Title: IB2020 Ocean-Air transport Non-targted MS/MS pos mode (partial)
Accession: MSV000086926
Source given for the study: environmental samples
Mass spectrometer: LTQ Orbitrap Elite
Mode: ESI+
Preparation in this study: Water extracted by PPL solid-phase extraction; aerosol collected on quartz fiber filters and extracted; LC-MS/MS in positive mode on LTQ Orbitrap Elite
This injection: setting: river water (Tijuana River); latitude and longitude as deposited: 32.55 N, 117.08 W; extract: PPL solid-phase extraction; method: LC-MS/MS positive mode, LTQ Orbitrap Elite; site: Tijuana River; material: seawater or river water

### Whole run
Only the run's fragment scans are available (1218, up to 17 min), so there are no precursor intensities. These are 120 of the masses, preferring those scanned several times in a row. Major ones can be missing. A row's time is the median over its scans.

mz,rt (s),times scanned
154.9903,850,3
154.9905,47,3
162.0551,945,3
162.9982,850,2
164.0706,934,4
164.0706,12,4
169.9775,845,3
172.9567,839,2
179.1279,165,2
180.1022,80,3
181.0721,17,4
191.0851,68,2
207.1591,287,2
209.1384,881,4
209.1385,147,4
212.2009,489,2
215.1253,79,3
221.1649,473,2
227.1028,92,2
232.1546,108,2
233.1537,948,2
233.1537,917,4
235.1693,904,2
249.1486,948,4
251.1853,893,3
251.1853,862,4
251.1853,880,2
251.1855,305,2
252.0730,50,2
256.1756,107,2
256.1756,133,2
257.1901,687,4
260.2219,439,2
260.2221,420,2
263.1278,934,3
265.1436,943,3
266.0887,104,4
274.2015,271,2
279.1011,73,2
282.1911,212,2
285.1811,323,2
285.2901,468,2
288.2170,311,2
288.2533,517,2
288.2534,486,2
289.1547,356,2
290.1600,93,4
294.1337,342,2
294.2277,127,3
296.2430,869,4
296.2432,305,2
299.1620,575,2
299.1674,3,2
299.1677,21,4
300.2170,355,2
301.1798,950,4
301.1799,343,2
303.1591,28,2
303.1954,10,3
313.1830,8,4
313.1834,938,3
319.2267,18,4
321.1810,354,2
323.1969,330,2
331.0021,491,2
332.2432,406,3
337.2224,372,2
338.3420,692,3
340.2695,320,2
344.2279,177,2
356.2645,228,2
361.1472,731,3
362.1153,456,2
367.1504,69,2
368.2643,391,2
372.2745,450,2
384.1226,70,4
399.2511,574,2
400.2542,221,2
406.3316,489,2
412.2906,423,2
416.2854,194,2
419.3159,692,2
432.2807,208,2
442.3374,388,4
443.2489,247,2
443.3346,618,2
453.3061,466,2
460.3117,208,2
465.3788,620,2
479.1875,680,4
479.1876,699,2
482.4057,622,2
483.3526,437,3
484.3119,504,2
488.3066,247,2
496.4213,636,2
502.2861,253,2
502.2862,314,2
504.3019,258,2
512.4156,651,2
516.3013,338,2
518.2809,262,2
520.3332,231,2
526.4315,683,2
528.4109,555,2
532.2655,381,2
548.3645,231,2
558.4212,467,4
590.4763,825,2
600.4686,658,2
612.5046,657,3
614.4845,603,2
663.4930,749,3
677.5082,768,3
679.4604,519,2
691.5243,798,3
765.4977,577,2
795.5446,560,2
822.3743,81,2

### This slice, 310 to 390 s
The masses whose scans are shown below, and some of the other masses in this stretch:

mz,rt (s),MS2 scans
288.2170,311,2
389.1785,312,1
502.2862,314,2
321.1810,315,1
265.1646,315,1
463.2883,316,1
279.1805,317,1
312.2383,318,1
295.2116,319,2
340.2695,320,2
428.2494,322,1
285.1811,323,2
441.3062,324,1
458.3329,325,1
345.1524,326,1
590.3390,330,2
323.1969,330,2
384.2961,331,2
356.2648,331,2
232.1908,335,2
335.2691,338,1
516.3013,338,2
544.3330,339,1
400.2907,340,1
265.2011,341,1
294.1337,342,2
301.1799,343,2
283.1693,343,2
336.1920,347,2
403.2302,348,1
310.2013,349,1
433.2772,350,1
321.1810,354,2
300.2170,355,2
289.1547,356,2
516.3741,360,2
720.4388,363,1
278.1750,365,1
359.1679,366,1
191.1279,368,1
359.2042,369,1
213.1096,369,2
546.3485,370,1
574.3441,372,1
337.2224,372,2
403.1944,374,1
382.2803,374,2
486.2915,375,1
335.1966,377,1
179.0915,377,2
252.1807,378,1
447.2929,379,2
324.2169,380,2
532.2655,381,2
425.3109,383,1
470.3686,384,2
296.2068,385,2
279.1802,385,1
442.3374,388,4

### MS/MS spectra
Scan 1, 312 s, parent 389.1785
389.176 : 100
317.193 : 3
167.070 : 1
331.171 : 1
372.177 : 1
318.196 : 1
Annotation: Ion formula probably C16H30NaO9+. Estimated probability 0.52.
Peak formulas, by exact mass: m/z 167.070 C9H11O3+; m/z 317.193 C14H30NaO6+ (loss of C2O3); m/z 331.171 C14H28NaO7+ (loss of C2H2O2); m/z 389.176 C16H30NaO9+ precursor

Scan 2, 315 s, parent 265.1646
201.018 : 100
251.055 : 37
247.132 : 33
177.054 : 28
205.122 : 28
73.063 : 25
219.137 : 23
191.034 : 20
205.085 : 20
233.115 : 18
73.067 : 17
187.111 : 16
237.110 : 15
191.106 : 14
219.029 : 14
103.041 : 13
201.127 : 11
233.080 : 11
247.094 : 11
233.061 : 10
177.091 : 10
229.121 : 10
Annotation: Ion formula C12H25O6+; adduct and structure open. A better scan would help confirm this.

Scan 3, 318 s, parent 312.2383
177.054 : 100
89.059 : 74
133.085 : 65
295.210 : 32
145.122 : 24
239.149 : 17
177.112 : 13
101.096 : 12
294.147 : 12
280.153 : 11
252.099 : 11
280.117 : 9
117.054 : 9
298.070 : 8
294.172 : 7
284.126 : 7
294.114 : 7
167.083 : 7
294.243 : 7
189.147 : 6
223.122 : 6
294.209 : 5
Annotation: C14H34NO6+; most likely C14H30O6 as [M+NH4]+. No structure assigned. Estimated probability 0.93.
Chance of each structure for C14H30O6 [M+NH4]+: 38% 2-[2-[2-[2-(2-butoxyethoxy)ethoxy]ethoxy]ethoxy]ethanol, CCCCOCCOCCOCCOCCOCCO; 4% CC(C)COCCOCCOCCOCCOCCO; 58% other
Peak formulas, by exact mass: m/z 89.059 C4H9O2+; m/z 101.096 C6H13O+; m/z 117.054 C5H9O3+; m/z 133.085 C6H13O3+; m/z 145.122 C8H17O2+; m/z 295.210 C14H31O6+ (loss of NH3)

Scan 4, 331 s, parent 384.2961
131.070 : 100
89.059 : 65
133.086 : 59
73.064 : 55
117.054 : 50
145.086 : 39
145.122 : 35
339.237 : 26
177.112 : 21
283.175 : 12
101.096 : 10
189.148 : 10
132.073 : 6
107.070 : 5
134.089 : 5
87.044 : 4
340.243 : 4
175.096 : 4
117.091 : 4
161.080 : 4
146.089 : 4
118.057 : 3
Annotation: C18H42NO7+; most likely C18H38O7 as [M+NH4]+. No structure assigned. Estimated probability 0.93. Class: Organooxygen compounds.
Chance of each structure for C18H38O7 [M+NH4]+: 20% CCCCOCCOCCOCCOCCOCCOCCOCC; 80% other
Peak formulas, by exact mass: m/z 73.064 C4H9O+; m/z 87.044 C4H7O2+; m/z 89.059 C4H9O2+; m/z 101.096 C6H13O+; m/z 107.070 C4H11O3+; m/z 117.054 C5H9O3+; m/z 131.070 C6H11O3+; m/z 133.086 C6H13O3+; m/z 145.086 C7H13O3+; m/z 145.122 C8H17O2+; m/z 175.096 C8H15O4+; m/z 177.112 C8H17O4+; m/z 189.148 C10H21O3+; m/z 283.175 C12H27O7+ (loss of C6H15N); m/z 339.237 C16H35O7+ (loss of C2H7N)

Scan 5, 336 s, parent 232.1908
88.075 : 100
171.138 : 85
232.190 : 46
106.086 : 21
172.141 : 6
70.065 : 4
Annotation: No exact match. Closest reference: Lauryl diethanolamide, CCCCCCCCCCCC(=O)N(CCO)CCO ([M+H]+ 288.2533), shifted by -56.0626 (-C4H8). 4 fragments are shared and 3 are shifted. Ion C12H26NO3+, neutral C12H25NO3. Most simply C4H8 fewer (shorter chain), position undetermined. Treat the relationship as a lead only.
Peak formulas, by exact mass: m/z 70.065 C4H8N+ (loss of C8H18O3); m/z 88.075 C4H10NO+ (loss of C8H16O2); m/z 106.086 C4H12NO2+ (loss of C8H14O); m/z 171.138 C10H19O2+ (loss of C2H7NO); m/z 232.190 C12H26NO3+ precursor

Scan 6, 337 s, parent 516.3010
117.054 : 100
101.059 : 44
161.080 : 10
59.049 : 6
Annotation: C22H46NO12+; most likely C22H42O12 as [M+NH4]+. No structure assigned. Estimated probability 0.98. Class: Carboxylic acids and derivatives.
Chance of each structure for C22H42O12 [M+NH4]+: 6% CCOC(=O)CCOCCOCCOCCOCCOCCOCCOCCOCC(=O)OC; 5% COC(=O)COCCOCCOCCOCCOCCOCCOCCOCCOCC(C)=O (in silico); 3% COC(=O)CCCOCCOCCOCCOCCOCCOCCOCCOCC(=O)OC (in silico); 86% other
Peak formulas, by exact mass: m/z 59.049 C3H7O+; m/z 101.059 C5H9O2+; m/z 117.054 C5H9O3+; m/z 161.080 C7H13O4+

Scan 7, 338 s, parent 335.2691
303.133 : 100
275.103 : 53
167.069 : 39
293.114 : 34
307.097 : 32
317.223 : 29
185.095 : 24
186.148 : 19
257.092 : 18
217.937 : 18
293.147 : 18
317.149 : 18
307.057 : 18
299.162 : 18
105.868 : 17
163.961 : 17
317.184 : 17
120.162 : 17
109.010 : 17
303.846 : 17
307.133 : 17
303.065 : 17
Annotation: Ion formula C20H35N2O2+; adduct and structure open. A better scan would help confirm this.

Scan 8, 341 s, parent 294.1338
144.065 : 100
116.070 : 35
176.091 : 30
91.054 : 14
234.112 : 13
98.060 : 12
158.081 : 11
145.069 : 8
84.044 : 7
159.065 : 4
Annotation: Ion formula C15H20NO5+; adduct and structure open. Estimated probability 1.00. Class: Carboxylic acids and derivatives.
Peak formulas, by exact mass: m/z 84.044 C4H6NO+; m/z 91.054 C7H7+; m/z 98.060 C5H8NO+ (loss of C10H12O4); m/z 116.070 C5H10NO2+ (loss of C10H10O3); m/z 144.065 C6H10NO3+ (loss of C9H10O2); m/z 158.081 C7H12NO3+ (loss of C8H8O2); m/z 176.091 C7H14NO4+ (loss of C8H6O); m/z 234.112 C13H16NO3+ (loss of C2H4O2)

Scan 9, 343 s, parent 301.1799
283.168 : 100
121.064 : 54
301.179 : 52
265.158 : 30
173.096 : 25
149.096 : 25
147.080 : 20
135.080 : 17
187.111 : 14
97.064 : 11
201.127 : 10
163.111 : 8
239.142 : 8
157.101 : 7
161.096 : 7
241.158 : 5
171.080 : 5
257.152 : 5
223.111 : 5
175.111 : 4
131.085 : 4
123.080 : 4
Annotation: C19H25O3+; most likely C19H24O3 as [M+H]+. No structure assigned. Estimated probability 1.00. Class: Steroids and steroid derivatives.
Chance of each structure for C19H24O3 [M+H]+: 15% CC12C=CC(=O)C=C1CCC1C2C(O)CC2(C)C(=O)CCC12; 4% CC12C=CC(=O)CC1=CC(O)C1C2CCC2(C)C(=O)CCC12; 3% CC12C=CC(=O)C=C1CCC1C2CC(O)C2(C)C(=O)CCC12; 3% 14-Hydroxyandrosta-1,4-diene-3,17-dione, CC12C=CC(=O)C=C1CCC1C2CCC2(C)C(=O)CCC12O; 75% other
Peak formulas, by exact mass: m/z 97.064 C6H9O+; m/z 121.064 C8H9O+ (loss of C11H16O2); m/z 131.085 C10H11+ (loss of C9H14O3); m/z 135.080 C9H11O+ (loss of C10H14O2); m/z 147.080 C10H11O+ (loss of C9H14O2); m/z 149.096 C10H13O+ (loss of C9H12O2); m/z 157.101 C12H13+ (loss of C7H12O3); m/z 161.096 C11H13O+ (loss of C8H12O2); m/z 163.111 C11H15O+ (loss of C8H10O2); m/z 171.080 C12H11O+ (loss of C7H14O2); m/z 173.096 C12H13O+ (loss of C7H12O2); m/z 175.111 C12H15O+ (loss of C7H10O2); m/z 187.111 C13H15O+ (loss of C6H10O2); m/z 201.127 C14H17O+ (loss of C5H8O2); m/z 223.111 C16H15O+; m/z 239.142 C17H19O+ (loss of C2H6O2); m/z 241.158 C17H21O+ (loss of C2H4O2); m/z 257.152 C17H21O2+ (loss of C2H4O); m/z 265.158 C19H21O+ (loss of 2 H2O); m/z 283.168 C19H23O2+ (loss of H2O); m/z 301.179 C19H25O3+ precursor

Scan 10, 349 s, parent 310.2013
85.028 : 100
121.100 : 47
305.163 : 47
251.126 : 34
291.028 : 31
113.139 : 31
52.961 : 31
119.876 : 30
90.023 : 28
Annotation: Ion formula probably C17H28NO4+.

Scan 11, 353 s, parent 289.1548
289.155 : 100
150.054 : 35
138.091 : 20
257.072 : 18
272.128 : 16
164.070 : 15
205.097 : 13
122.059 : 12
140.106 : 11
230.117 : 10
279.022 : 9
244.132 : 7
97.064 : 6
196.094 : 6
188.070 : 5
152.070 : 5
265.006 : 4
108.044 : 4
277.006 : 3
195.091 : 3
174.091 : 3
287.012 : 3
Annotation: Ion formula C16H21N2O3+; adduct and structure open. Estimated probability 0.99.
Peak formulas, by exact mass: m/z 97.064 C6H9O+ (loss of C10H12N2O2); m/z 108.044 C6H6NO+ (loss of C10H15NO2); m/z 122.059 C7H8NO+ (loss of C9H13NO2); m/z 138.091 C8H12NO+ (loss of C8H9NO2); m/z 140.106 C8H14NO+ (loss of C8H7NO2); m/z 150.054 C8H8NO2+ (loss of C8H13NO); m/z 152.070 C8H10NO2+ (loss of C8H11NO); m/z 164.070 C9H10NO2+ (loss of C7H11NO); m/z 174.091 C11H12NO+ (loss of C5H9NO2); m/z 188.070 C11H10NO2+ (loss of C5H11NO); m/z 195.091 C13H11N2+; m/z 205.097 C11H13N2O2+ (loss of C5H8O); m/z 230.117 C14H16NO2+ (loss of C2H5NO); m/z 244.132 C15H18NO2+ (loss of CH3NO); m/z 272.128 C16H18NO3+ (loss of NH3); m/z 289.155 C16H21N2O3+ precursor

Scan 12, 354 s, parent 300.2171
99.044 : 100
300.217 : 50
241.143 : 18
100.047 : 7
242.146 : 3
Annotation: Ion formula C16H30NO4+; adduct and structure open. Estimated probability 1.00. Class: Fatty Acyls.
Chance of each structure for C16H30NO4 [M]+: 24% [4-carboxy-3-[(E)-oct-2-enoyl]oxybutyl]-trimethylazanium, CCCCCC=CC(=O)OC(CC[N+](C)(C)C)CC(=O)O; 76% other
Peak formulas, by exact mass: m/z 99.044 C5H7O2+; m/z 241.143 C13H21O4+ (loss of C3H9N); m/z 300.217 C16H30NO4+ precursor

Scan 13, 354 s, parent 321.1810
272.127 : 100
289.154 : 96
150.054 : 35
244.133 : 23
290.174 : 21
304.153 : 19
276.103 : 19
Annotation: Ion formula C17H25N2O4+; adduct and structure open. Estimated probability 0.99.
Peak formulas, by exact mass: m/z 150.054 C8H8NO2+ (loss of C9H17NO2); m/z 244.133 C15H18NO2+ (loss of C2H7NO2); m/z 272.127 C16H18NO3+; m/z 289.154 C16H21N2O3+ (loss of CH4O); m/z 304.153 C17H22NO4+ (loss of NH3)

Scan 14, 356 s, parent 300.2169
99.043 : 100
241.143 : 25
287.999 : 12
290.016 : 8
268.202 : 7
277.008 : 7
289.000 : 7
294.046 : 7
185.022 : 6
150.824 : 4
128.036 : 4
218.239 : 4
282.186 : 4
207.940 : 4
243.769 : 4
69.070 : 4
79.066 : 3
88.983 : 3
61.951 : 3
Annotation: Ion formula C16H30NO4+; adduct and structure open. Estimated probability 0.97. Class: Fatty Acyls. A better scan would help confirm this.
Peak formulas, by exact mass: m/z 99.043 C5H7O2+; m/z 241.143 C13H21O4+ (loss of C3H9N)

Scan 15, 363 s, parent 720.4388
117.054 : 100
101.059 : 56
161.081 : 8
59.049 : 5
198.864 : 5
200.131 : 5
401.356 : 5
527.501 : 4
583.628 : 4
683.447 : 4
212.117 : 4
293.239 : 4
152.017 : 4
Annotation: Fragments with one fitting formula: 161.081 C8H9N4+, 117.054 C5H9O3+, 101.059 C5H9O2+.

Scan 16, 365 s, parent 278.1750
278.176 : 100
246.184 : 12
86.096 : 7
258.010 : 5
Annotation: Ion formula probably C16H24NO3+.

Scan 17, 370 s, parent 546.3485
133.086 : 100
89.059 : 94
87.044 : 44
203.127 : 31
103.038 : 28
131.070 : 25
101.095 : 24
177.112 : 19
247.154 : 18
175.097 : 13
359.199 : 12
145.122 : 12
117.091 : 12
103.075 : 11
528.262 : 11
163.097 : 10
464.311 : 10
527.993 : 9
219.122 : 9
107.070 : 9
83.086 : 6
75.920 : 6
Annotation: C24H52NO12+; most likely C24H48O12 as [M+NH4]+. No structure assigned. Estimated probability 0.83.
Chance of each structure: 16% C=COCCOCCOCCOCCOCCOCCOCCOCCOCCOCCOCCO as [M+NH4]+; 7% C1COCCOCCOCCOCCOCCOCCOCCOCCOCCOCCOCCO1 as [M+NH4]+; 5% NCCOCCOCCOCCOCCOCCOCCOCCOCCOCCOCCOCCO as [M+H]+; 3% C=CCOCC(O)COCCOCCOCCOCCOCCOCCOCCOCCOCCO as [M+NH4]+ (in silico); 69% other
Peak formulas, by exact mass: m/z 83.086 C6H11+; m/z 87.044 C4H7O2+; m/z 89.059 C4H9O2+; m/z 101.095 C6H13O+; m/z 103.038 C4H7O3+; m/z 103.075 C5H11O2+; m/z 107.070 C4H11O3+; m/z 117.091 C6H13O2+; m/z 131.070 C6H11O3+; m/z 133.086 C6H13O3+; m/z 145.122 C8H17O2+; m/z 177.112 C8H17O4+; m/z 203.127 C10H19O4+; m/z 219.122 C10H19O5+

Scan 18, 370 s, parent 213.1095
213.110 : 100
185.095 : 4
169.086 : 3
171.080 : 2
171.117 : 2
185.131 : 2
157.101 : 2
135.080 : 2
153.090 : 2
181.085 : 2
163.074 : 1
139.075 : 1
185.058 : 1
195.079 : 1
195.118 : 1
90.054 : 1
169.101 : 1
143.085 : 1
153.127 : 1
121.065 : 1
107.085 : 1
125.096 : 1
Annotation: Ion formula probably C9H18NaO4+. Another ion of the same compound would help confirm this.

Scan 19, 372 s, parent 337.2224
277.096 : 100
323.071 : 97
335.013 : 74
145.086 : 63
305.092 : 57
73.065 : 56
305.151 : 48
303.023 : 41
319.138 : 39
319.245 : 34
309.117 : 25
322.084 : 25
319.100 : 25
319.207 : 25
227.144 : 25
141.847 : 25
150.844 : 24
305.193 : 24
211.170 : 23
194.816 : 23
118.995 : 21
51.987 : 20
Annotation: Losses from the precursor: CH4O to 305.193.

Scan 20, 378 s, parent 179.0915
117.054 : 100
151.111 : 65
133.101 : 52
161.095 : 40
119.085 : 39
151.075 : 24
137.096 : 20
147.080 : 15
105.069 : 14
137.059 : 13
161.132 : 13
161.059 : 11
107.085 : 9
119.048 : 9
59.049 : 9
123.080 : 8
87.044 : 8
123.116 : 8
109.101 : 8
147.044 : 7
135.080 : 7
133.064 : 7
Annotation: Fragments with one fitting formula: 135.080 C9H11O+, 117.054 C5H9O3+, 109.101 C8H13+, 87.044 C4H7O2+, 59.049 C3H7O+.

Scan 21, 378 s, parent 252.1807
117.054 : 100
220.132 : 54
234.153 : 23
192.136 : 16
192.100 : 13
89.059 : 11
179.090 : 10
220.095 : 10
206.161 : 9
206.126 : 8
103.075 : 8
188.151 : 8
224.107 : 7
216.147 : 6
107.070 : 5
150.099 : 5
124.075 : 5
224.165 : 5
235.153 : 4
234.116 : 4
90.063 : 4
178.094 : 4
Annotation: C11H26NO5+; most likely C11H22O5 as [M+NH4]+. No structure assigned. Estimated probability 0.89.
Peak formulas, by exact mass: m/z 89.059 C4H9O2+ (loss of C7H17NO3); m/z 103.075 C5H11O2+ (loss of C6H15NO3); m/z 107.070 C4H11O3+ (loss of C7H15NO2); m/z 117.054 C5H9O3+; m/z 179.090 C7H15O5+ (loss of C4H11N)

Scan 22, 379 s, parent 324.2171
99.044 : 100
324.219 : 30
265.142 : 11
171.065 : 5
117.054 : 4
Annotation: Ion formula C18H30NO4+; adduct and structure open. Estimated probability 1.00.
Peak formulas, by exact mass: m/z 99.044 C5H7O2+; m/z 171.065 C8H11O4+ (loss of C10H19N); m/z 265.142 C15H21O4+ (loss of C3H9N)

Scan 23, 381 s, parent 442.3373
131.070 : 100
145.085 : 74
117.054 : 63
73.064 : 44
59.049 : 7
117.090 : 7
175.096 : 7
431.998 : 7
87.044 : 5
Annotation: Tentatively PPG (7), CC(O)COC(C)COC(C)COC(C)COC(C)COC(C)COC(C)CO (C21H44O8, [M+NH4]+). A better scan would help confirm this. Estimated probability 0.60.
Chance of each structure for C21H44O8 [M+NH4]+: 60% PPG (7), CC(O)COC(C)COC(C)COC(C)COC(C)COC(C)COC(C)CO; 40% other
Peak formulas, by exact mass: m/z 59.049 C3H7O+; m/z 73.064 C4H9O+; m/z 87.044 C4H7O2+; m/z 117.054 C5H9O3+; m/z 117.090 C6H13O2+; m/z 131.070 C6H11O3+; m/z 145.085 C7H13O3+; m/z 175.096 C8H15O4+

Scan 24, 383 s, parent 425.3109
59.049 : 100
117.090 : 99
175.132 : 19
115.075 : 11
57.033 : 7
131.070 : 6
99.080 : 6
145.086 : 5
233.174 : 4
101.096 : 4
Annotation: C21H44O8, seen as [M+H]+. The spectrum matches PPG (7), CC(O)COC(C)COC(C)COC(C)COC(C)COC(C)COC(C)CO (MSI level 2). Belongs to Organic oxygen compounds > Organooxygen compounds.
Peak formulas, by exact mass: m/z 57.033 C3H5O+; m/z 59.049 C3H7O+; m/z 99.080 C6H11O+; m/z 115.075 C6H11O2+; m/z 117.090 C6H13O2+; m/z 175.132 C9H19O3+; m/z 233.174 C12H25O4+ (loss of C9H20O4)

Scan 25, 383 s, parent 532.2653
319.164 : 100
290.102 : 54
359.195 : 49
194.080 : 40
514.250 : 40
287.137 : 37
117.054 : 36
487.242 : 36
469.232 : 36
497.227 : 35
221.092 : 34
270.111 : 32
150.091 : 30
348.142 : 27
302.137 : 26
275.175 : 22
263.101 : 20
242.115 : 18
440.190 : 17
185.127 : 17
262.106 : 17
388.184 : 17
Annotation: Fragments with one fitting formula: 150.091 C9H12NO+, 117.054 C5H9O3+.

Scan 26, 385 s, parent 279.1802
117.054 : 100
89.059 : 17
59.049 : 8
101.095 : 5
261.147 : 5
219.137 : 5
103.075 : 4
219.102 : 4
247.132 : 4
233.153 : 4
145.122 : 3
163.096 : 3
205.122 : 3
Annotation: Tentatively methyl 2-[2-[2-(2-butoxyethoxy)ethoxy]ethoxy]acetate, CCCCOCCOCCOCCOCC(=O)OC (C13H26O6, [M+H]+). Estimated probability 0.52.
Chance of each structure for C13H26O6 [M+H]+: 52% methyl 2-[2-[2-(2-butoxyethoxy)ethoxy]ethoxy]acetate, CCCCOCCOCCOCCOCC(=O)OC; 3% CCCCOCCOCCOCCOC(=O)COC (in silico); 45% other
Peak formulas, by exact mass: m/z 59.049 C3H7O+; m/z 89.059 C4H9O2+ (loss of C9H18O4); m/z 101.095 C6H13O+ (loss of C7H14O5); m/z 103.075 C5H11O2+ (loss of C8H16O4); m/z 117.054 C5H9O3+ (loss of C8H18O3)

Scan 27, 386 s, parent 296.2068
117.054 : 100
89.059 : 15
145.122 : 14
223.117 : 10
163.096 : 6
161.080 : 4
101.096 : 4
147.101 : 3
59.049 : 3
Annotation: Comes out with scan 26, and together they fit one molecule, C13H26O6, as [M+H]+ there and [M+NH4]+ here. Tentatively methyl 2-[2-[2-(2-butoxyethoxy)ethoxy]ethoxy]acetate, CCCCOCCOCCOCCOCC(=O)OC (C13H26O6, [M+NH4]+). Estimated probability 0.66.
Chance of each structure for C13H26O6 [M+NH4]+: 66% methyl 2-[2-[2-(2-butoxyethoxy)ethoxy]ethoxy]acetate, CCCCOCCOCCOCCOCC(=O)OC; 34% other
Peak formulas, by exact mass: m/z 89.059 C4H9O2+; m/z 117.054 C5H9O3+; m/z 145.122 C8H17O2+ (loss of C5H13NO4); m/z 161.080 C7H13O4+; m/z 163.096 C7H15O4+ (loss of C6H15NO2); m/z 223.117 C9H19O6+ (loss of C4H11N)

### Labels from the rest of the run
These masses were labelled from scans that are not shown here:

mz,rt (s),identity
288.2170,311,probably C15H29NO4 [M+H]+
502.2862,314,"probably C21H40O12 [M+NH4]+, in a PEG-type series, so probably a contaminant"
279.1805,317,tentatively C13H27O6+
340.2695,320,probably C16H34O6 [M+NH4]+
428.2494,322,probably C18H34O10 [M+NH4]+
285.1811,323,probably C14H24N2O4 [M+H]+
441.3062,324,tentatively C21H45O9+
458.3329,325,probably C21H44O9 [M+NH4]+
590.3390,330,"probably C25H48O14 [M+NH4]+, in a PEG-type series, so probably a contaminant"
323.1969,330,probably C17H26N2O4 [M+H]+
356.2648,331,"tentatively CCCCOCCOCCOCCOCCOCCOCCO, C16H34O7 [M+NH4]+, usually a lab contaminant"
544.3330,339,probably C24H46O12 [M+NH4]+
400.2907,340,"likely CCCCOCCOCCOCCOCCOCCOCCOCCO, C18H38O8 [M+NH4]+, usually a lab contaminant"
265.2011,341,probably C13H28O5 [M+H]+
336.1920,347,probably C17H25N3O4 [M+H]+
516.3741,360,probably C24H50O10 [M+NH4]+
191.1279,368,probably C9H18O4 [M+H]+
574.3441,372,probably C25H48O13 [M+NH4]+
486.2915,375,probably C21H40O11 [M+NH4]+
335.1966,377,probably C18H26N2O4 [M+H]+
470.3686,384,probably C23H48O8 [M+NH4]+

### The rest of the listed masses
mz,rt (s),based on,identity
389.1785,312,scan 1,tentatively C16H30NaO9+
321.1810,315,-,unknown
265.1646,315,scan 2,probably C12H25O6+
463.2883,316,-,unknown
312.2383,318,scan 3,probably C14H30O6 [M+NH4]+
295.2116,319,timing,probably [M+H]+ of the molecule that gives 312.2383 (C14H30O6)
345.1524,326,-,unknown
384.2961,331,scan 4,probably C18H38O7 [M+NH4]+
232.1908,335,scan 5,probably C12H25NO3 [M+H]+
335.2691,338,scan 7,probably C20H35N2O2+
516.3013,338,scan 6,probably C22H42O12 [M+NH4]+
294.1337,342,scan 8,C15H20NO5+
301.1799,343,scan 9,probably C19H24O3 [M+H]+
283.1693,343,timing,probably [M+H-H2O]+ of the molecule that gives 301.1799 (C19H24O3)
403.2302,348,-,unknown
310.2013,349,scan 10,tentatively C17H28NO4+
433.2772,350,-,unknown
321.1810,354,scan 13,C17H25N2O4+
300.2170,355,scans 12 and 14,C16H30NO4+
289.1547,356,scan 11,C16H21N2O3+
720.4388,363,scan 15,unknown
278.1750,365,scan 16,tentatively C16H24NO3+
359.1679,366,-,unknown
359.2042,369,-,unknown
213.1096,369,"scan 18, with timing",probably [M+Na]+ of the molecule that gives 191.1279 (C9H18O4)
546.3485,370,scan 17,probably C24H48O12 [M+NH4]+
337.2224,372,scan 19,unknown
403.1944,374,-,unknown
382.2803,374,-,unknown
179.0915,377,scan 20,unknown
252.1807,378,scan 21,"probably C11H22O5 [M+NH4]+, in a PEG-type series, so probably a contaminant"
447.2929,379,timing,"probably [M+Na]+ of the molecule that gives 425.3109 (putatively PPG (7)), usually a lab contaminant"
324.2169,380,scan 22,C18H30NO4+
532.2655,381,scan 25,unknown
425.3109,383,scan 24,"putatively PPG (7), C21H44O8 [M+H]+, usually a lab contaminant"
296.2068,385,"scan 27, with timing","probably [M+NH4]+ of the molecule that gives 279.1802 (C13H26O6), usually a lab contaminant"
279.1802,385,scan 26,"tentatively methyl 2-[2-[2-(2-butoxyethoxy)ethoxy]ethoxy]acetate, C13H26O6 [M+H]+, usually a lab contaminant"
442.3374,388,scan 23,"tentatively PPG (7), C21H44O8 [M+NH4]+, usually a lab contaminant"

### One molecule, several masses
- At 318 s, 2 masses probably come from one molecule, C14H30O6: 312.2383 [M+NH4]+ and 295.2116 [M+H]+.
- At 343 s, 2 masses probably come from one molecule, C19H24O3: 301.1799 [M+H]+ and 283.1693 [M+H-H2O]+.
- At 368 s, 2 masses probably come from one molecule, C9H18O4: 191.1279 [M+H]+ and 213.1096 [M+Na]+.
- At 383 s, 2 masses probably come from one molecule, putatively PPG (7) (C21H44O8), usually a lab contaminant: 425.3109 [M+H]+ and 447.2929 [M+Na]+.
- At 385 s, 2 masses probably come from one molecule, tentatively methyl 2-[2-[2-(2-butoxyethoxy)ethoxy]ethoxy]acetate (C13H26O6), usually a lab contaminant: 279.1802 [M+H]+ and 296.2068 [M+NH4]+.